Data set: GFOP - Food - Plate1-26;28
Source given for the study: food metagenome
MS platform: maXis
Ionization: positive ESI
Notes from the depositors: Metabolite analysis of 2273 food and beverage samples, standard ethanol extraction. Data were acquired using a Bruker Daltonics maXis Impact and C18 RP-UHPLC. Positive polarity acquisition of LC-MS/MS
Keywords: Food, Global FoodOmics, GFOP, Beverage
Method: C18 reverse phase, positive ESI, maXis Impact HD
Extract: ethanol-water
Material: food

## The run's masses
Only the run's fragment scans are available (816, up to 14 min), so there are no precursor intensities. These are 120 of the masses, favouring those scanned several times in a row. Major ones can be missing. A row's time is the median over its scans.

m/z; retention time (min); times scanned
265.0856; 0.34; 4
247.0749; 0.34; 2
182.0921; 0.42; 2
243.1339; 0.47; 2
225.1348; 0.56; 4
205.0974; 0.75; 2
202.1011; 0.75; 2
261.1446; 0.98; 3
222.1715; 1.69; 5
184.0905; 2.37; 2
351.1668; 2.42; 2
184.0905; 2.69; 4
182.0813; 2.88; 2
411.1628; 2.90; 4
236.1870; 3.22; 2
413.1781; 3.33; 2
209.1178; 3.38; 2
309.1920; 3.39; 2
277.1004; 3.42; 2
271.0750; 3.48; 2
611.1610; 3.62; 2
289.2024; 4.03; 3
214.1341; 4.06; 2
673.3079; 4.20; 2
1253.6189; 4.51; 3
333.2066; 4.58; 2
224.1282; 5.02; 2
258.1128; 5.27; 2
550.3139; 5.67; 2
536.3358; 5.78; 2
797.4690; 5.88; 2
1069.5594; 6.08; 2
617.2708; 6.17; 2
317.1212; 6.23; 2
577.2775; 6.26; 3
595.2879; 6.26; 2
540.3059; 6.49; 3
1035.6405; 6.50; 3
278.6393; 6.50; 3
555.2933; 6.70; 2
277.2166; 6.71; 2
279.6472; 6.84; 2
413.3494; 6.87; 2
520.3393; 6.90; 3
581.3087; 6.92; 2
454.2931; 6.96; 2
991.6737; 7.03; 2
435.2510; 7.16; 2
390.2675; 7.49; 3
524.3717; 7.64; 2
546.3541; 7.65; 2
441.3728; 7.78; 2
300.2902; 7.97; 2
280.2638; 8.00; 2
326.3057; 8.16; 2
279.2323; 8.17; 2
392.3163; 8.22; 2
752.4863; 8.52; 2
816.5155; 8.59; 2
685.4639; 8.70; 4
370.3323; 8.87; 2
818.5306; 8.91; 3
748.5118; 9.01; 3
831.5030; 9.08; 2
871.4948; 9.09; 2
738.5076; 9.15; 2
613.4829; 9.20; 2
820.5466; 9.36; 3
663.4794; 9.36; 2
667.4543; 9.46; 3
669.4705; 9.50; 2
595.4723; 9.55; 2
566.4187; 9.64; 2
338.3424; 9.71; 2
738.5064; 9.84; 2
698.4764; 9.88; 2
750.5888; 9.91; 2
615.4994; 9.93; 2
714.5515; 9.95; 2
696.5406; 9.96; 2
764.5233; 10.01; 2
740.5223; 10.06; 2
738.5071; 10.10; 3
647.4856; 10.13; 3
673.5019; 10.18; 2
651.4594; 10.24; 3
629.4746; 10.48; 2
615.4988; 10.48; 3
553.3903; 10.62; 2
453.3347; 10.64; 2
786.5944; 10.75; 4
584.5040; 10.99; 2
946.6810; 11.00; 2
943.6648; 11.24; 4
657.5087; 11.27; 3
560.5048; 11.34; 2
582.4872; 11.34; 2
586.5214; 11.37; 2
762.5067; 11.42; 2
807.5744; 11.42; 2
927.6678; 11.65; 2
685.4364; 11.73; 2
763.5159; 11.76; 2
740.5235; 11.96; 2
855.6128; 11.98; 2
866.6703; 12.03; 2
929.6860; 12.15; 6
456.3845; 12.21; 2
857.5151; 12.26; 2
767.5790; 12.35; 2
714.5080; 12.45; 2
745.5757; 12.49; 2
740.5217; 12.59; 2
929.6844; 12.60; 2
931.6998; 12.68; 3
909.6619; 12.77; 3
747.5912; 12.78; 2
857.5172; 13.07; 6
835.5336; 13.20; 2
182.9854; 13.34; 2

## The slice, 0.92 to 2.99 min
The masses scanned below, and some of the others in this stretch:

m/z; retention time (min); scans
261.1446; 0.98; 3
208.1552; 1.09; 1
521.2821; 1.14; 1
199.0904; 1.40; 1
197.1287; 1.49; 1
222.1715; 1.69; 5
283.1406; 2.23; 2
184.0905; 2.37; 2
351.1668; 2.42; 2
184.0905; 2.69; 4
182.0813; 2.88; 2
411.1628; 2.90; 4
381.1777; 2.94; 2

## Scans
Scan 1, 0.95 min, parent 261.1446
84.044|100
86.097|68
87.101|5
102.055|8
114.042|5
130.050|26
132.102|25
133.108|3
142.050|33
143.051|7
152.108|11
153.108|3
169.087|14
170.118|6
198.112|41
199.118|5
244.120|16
[M+H]+, C11H20N2O5, CC(C)CC(NC(=O)CCC(N)C(=O)O)C(=O)O, gamma-Glutamylleucine [level 2] Isomers are not excluded.
Fragment ions:
  84.044: C4H6NO+ (C7H15NO4 lost)
  86.097: C5H12N+ (C6H9NO5 lost)
  130.050: C5H8NO3+ (C6H13NO2 lost)
  132.102: C6H14NO2+ (C5H7NO3 lost)
  142.050: C6H8NO3+ (C5H13NO2 lost)
  152.108: C9H14NO+ (C2H7NO4 lost)
  170.118: C9H16NO2+ (C2H5NO3 lost)
  198.112: C10H16NO3+ (CH5NO2 lost)

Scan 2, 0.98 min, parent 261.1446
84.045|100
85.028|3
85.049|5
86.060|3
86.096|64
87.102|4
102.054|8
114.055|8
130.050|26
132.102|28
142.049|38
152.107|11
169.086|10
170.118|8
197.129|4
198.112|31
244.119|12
gamma-Glutamylleucine, CC(C)CC(NC(=O)CCC(N)C(=O)O)C(=O)O or a close isomer (C11H20N2O5, [M+H]+). Confidence 0.91. Likely class: Carboxylic acids and derivatives.
Candidates for C11H20N2O5 [M+H]+, with the chance of each:
  gamma-Glutamylleucine, CC(C)CC(NC(=O)CCC(N)C(=O)O)C(=O)O 0.48
  gamma-Glu-Ile, CCC(C)C(NC(=O)CCC(N)C(=O)O)C(=O)O 0.05
  CC(C)CC(NC(CCC(N)=O)C(=O)O)C(=O)O 0.04
  Glu-Leu, CC(C)CC(NC(=O)C(N)CCC(=O)O)C(=O)O 0.03
  other 0.40
Fragment ions:
  84.045: C4H6NO+ (C7H15NO4 lost)
  86.096: C5H12N+ (C6H9NO5 lost)
  114.055: C5H8NO2+ (C6H13NO3 lost)
  130.050: C5H8NO3+ (C6H13NO2 lost)
  132.102: C6H14NO2+ (C5H7NO3 lost)
  142.049: C6H8NO3+ (C5H13NO2 lost)
  152.107: C9H14NO+ (C2H7NO4 lost)
  169.086: C9H13O3+ (C2H8N2O2 lost)
  170.118: C9H16NO2+ (C2H5NO3 lost)
  198.112: C10H16NO3+ (CH5NO2 lost)

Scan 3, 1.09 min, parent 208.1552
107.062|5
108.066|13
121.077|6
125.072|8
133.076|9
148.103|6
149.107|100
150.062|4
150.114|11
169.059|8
Ion formula probably C10H18N5+. The call may need more than this one scan. Confidence 0.63.
Fragment ions:
  133.076: C8H9N2+ (C2H9N3 lost)
  149.107: C9H13N2+ (CH5N3 lost)
  150.114: C9H14N2+•

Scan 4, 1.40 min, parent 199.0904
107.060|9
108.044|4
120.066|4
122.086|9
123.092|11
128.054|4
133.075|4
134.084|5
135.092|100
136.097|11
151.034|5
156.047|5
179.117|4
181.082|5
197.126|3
Ion formula probably C9H15N2OS+. Confidence 0.56.
Fragment ions:
  107.060: C6H7N2+ (C3H8OS lost)
  108.044: C6H6NO+ (C3H9NS lost)
  123.092: C7H11N2+ (C2H4OS lost)
  135.092: C8H11N2+ (CH4OS lost)

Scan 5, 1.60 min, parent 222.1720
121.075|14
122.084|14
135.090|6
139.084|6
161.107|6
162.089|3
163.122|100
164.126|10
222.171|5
C11H20N5+; most likely C11H19N5 as [M+H]+. No structure assigned. Confidence 0.99. Likely class: Diazines.
Fragment ions:
  121.075: C7H9N2+ (C4H11N3 lost)
  122.084: C7H10N2+•
  161.107: C10H13N2+ (CH7N3 lost)
  163.122: C10H15N2+ (CH5N3 lost)
  222.171: precursor

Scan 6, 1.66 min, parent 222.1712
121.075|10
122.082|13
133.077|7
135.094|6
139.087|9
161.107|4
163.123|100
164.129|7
Ion formula probably C11H20N5+. The call may need more than this one scan. Confidence 0.81.
Fragment ions:
  133.077: C8H9N2+ (C3H11N3 lost)
  161.107: C10H13N2+ (CH7N3 lost)
  163.123: C10H15N2+ (CH5N3 lost)

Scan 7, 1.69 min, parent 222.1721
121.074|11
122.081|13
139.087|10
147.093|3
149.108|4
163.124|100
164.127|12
Ion formula probably C11H20N5+. The call may need more than this one scan. Confidence 0.73.
Fragment ions:
  149.108: C9H13N2+ (C2H7N3 lost)
  163.124: C10H15N2+ (CH5N3 lost)

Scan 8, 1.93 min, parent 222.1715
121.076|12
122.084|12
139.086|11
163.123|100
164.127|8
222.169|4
C11H20N5+; most likely C11H19N5 as [M+H]+. No structure assigned. Confidence 0.99.
Fragment ions:
  121.076: C7H9N2+ (C4H11N3 lost)
  122.084: C7H10N2+•
  163.123: C10H15N2+ (CH5N3 lost)
  222.169: precursor

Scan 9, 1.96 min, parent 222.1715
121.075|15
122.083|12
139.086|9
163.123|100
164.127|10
Ion formula probably C11H20N5+. The call may need more than this one scan. Confidence 0.83.
Fragment ions:
  121.075: C7H9N2+ (C4H11N3 lost)
  122.083: C7H10N2+•
  163.123: C10H15N2+ (CH5N3 lost)

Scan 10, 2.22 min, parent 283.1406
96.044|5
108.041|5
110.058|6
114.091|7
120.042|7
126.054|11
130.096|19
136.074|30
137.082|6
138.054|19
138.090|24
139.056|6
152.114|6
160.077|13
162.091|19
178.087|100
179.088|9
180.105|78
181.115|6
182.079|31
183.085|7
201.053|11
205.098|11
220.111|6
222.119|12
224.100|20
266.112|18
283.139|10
Small ions: 137.082 C6H9N4+, 114.091 C6H12NO+. No formula scored well. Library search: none.

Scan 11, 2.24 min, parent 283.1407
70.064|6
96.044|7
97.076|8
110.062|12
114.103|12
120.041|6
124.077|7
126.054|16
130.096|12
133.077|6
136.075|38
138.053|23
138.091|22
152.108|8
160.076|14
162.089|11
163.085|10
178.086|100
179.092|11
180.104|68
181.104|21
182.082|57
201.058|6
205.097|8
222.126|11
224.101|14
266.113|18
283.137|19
Precursor loses NH3 to 266.113. Small ions: 152.108 C9H14NO+, 97.076 C5H9N2+, 96.044 C5H6NO+. No formula scored well. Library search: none.

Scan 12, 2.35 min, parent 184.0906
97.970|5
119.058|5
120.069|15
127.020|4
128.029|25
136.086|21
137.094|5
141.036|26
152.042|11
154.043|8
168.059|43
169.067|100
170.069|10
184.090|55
C8H14N3S+; most likely C8H13N3S as [M+H]+. No structure assigned. Confidence 0.97.
Candidates for C8H13N3S [M+H]+, with the chance of each:
  CSc1cnc(N)nc1C(C)C (in silico) 0.15
  other 0.85
Fragment ions:
  120.069: C7H8N2+•
  136.086: C7H10N3+ (CH4S lost)
  141.036: C5H7N3S+•
  154.043: C6H8N3S+ (C2H6 lost)
  168.059: C7H10N3S+ (CH4 lost)
  169.067: C7H11N3S+•
  184.090: precursor

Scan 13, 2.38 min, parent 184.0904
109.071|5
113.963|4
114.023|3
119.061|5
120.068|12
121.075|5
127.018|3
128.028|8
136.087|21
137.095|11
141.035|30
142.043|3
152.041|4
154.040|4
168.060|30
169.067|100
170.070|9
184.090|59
C8H14N3S+; most likely C8H13N3S as [M+H]+. No structure assigned. Confidence 0.97.
Candidates for C8H13N3S [M+H]+, with the chance of each:
  CSc1cnc(N)nc1C(C)C (in silico) 0.15
  other 0.85
Fragment ions:
  119.061: C7H7N2+
  120.068: C7H8N2+•
  128.028: C4H6N3S+ (C4H8 lost)
  136.087: C7H10N3+ (CH4S lost)
  137.095: C7H11N3+•
  141.035: C5H7N3S+•
  169.067: C7H11N3S+•
  184.090: precursor

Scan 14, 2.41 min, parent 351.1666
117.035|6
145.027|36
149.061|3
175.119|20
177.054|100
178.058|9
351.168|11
C16H23N4O5+; most likely C16H22N4O5 as [M+H]+. No structure assigned. Confidence 0.99. Likely class: Carboxylic acids and derivatives.
Candidates for C16H22N4O5 [M+H]+, with the chance of each:
  COc1cc(C=CC(=O)NC(CCCNC(=N)N)C(=O)O)ccc1O (in silico) 0.20
  COc1ccc(C=CC(=O)NC(CCCN=C(N)N)C(=O)O)cc1O 0.06
  other 0.74
Fragment ions:
  175.119: C6H15N4O2+ (C10H8O3 lost)
  177.054: C10H9O3+ (C6H14N4O2 lost)
  351.168: precursor

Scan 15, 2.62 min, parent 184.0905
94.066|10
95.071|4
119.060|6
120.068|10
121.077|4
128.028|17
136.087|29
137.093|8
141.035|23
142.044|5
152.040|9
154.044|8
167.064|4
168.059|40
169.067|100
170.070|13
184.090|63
C8H14N3S+; most likely C8H13N3S as [M+H]+. No structure assigned. Confidence 0.97.
Candidates for C8H13N3S [M+H]+, with the chance of each:
  CSc1cnc(N)nc1C(C)C (in silico) 0.15
  other 0.85
Fragment ions:
  94.066: C6H8N+ (C2H6N2S lost)
  119.060: C7H7N2+
  128.028: C4H6N3S+ (C4H8 lost)
  136.087: C7H10N3+ (CH4S lost)
  141.035: C5H7N3S+•
  142.044: C5H8N3S+ (C3H6 lost)
  154.044: C6H8N3S+ (C2H6 lost)
  168.059: C7H10N3S+ (CH4 lost)
  169.067: C7H11N3S+•
  184.090: precursor

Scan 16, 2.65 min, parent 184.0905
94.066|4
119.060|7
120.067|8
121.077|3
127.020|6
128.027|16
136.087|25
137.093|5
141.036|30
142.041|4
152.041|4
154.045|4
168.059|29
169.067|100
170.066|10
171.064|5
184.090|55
C8H14N3S+; most likely C8H13N3S as [M+H]+. No structure assigned. Confidence 0.97.
Candidates for C8H13N3S [M+H]+, with the chance of each:
  CSc1cnc(N)nc1C(C)C (in silico) 0.15
  other 0.85
Fragment ions:
  119.060: C7H7N2+
  128.027: C4H6N3S+ (C4H8 lost)
  136.087: C7H10N3+ (CH4S lost)
  141.036: C5H7N3S+•
  168.059: C7H10N3S+ (CH4 lost)
  169.067: C7H11N3S+•
  184.090: precursor

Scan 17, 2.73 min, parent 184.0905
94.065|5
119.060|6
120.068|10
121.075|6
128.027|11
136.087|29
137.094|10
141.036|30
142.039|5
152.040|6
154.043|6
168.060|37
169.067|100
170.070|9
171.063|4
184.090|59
C8H14N3S+; most likely C8H13N3S as [M+H]+. No structure assigned. Confidence 0.97.
Candidates for C8H13N3S [M+H]+, with the chance of each:
  CSc1cnc(N)nc1C(C)C (in silico) 0.15
  other 0.85
Fragment ions:
  94.065: C6H8N+ (C2H6N2S lost)
  119.060: C7H7N2+
  128.027: C4H6N3S+ (C4H8 lost)
  136.087: C7H10N3+ (CH4S lost)
  141.036: C5H7N3S+•
  154.043: C6H8N3S+ (C2H6 lost)
  168.060: C7H10N3S+ (CH4 lost)
  169.067: C7H11N3S+•
  184.090: precursor

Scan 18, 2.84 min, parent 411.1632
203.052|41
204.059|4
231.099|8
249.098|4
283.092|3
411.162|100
C18H28NaO9+; most likely C18H28O9 as [M+Na]+. No structure assigned. Confidence 0.96.
Fragment ions:
  203.052: C6H12NaO6+
  231.099: C12H16NaO3+ (C6H12O6 lost)
  249.098: C10H17O7+ (C8H11NaO2 lost)
  411.162: precursor

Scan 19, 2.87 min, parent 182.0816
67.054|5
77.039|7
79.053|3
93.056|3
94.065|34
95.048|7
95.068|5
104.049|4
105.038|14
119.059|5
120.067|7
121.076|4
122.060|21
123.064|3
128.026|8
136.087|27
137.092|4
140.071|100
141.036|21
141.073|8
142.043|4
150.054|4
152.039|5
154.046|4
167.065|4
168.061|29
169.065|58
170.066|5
C9H12NO3+; most likely C9H11NO3 as [M+H]+. No structure assigned. Confidence 0.80.
Fragment ions:
  67.054: C5H7+ (C4H5NO3 lost)
  77.039: C6H5+ (C3H7NO3 lost)
  94.065: C6H8N+ (C3H4O3 lost)
  95.048: C6H7O+ (C3H5NO2 lost)
  122.060: C7H8NO+ (C2H4O2 lost)
  140.071: C7H10NO2+ (C2H2O lost)

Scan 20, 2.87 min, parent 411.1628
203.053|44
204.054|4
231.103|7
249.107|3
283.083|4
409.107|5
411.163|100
C18H28NaO9+; most likely C18H28O9 as [M+Na]+. No structure assigned. This scan alone may not settle the call. Confidence 0.85.
Fragment ions:
  203.053: C6H12NaO6+
  411.163: precursor

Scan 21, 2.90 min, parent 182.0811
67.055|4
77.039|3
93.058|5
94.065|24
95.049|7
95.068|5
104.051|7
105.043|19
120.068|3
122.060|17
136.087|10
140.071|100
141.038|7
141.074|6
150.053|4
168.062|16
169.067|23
C9H12NO3+; most likely C9H11NO3 as [M+H]+. No structure assigned. This scan alone may not settle the call. Confidence 0.75.
Fragment ions:
  67.055: C5H7+ (C4H5NO3 lost)
  94.065: C6H8N+ (C3H4O3 lost)
  95.049: C6H7O+ (C3H5NO2 lost)
  122.060: C7H8NO+ (C2H4O2 lost)
  140.071: C7H10NO2+ (C2H2O lost)

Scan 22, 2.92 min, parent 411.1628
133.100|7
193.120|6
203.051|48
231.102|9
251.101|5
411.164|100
Ion formula probably C18H28NaO9+. This scan alone may not settle the call.

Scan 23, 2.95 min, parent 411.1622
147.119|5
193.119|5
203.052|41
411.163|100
C18H28NaO9+; most likely C18H28O9 as [M+Na]+. No structure assigned. This scan alone may not settle the call. Confidence 0.84.
Fragment ions:
  193.119: C10H18NaO2+
  203.052: C6H12NaO6+
  411.163: precursor

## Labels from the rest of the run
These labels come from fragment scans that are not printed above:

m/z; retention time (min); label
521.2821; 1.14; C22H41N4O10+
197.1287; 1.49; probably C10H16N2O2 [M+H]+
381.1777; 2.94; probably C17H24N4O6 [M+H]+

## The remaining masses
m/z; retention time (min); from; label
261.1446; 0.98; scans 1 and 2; putatively gamma-Glutamylleucine or an isomer, C11H20N2O5 [M+H]+
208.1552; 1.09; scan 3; tentatively C10H18N5+
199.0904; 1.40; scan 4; tentatively C9H15N2OS+
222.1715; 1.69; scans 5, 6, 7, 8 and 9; probably C11H19N5 [M+H]+
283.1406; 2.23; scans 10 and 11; not assigned
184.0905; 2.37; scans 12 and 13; probably C8H13N3S [M+H]+
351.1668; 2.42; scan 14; probably C16H22N4O5 [M+H]+
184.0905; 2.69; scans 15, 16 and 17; probably C8H13N3S [M+H]+
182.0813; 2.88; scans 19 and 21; probably C9H11NO3 [M+H]+
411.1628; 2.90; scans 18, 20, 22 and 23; probably C18H28O9 [M+Na]+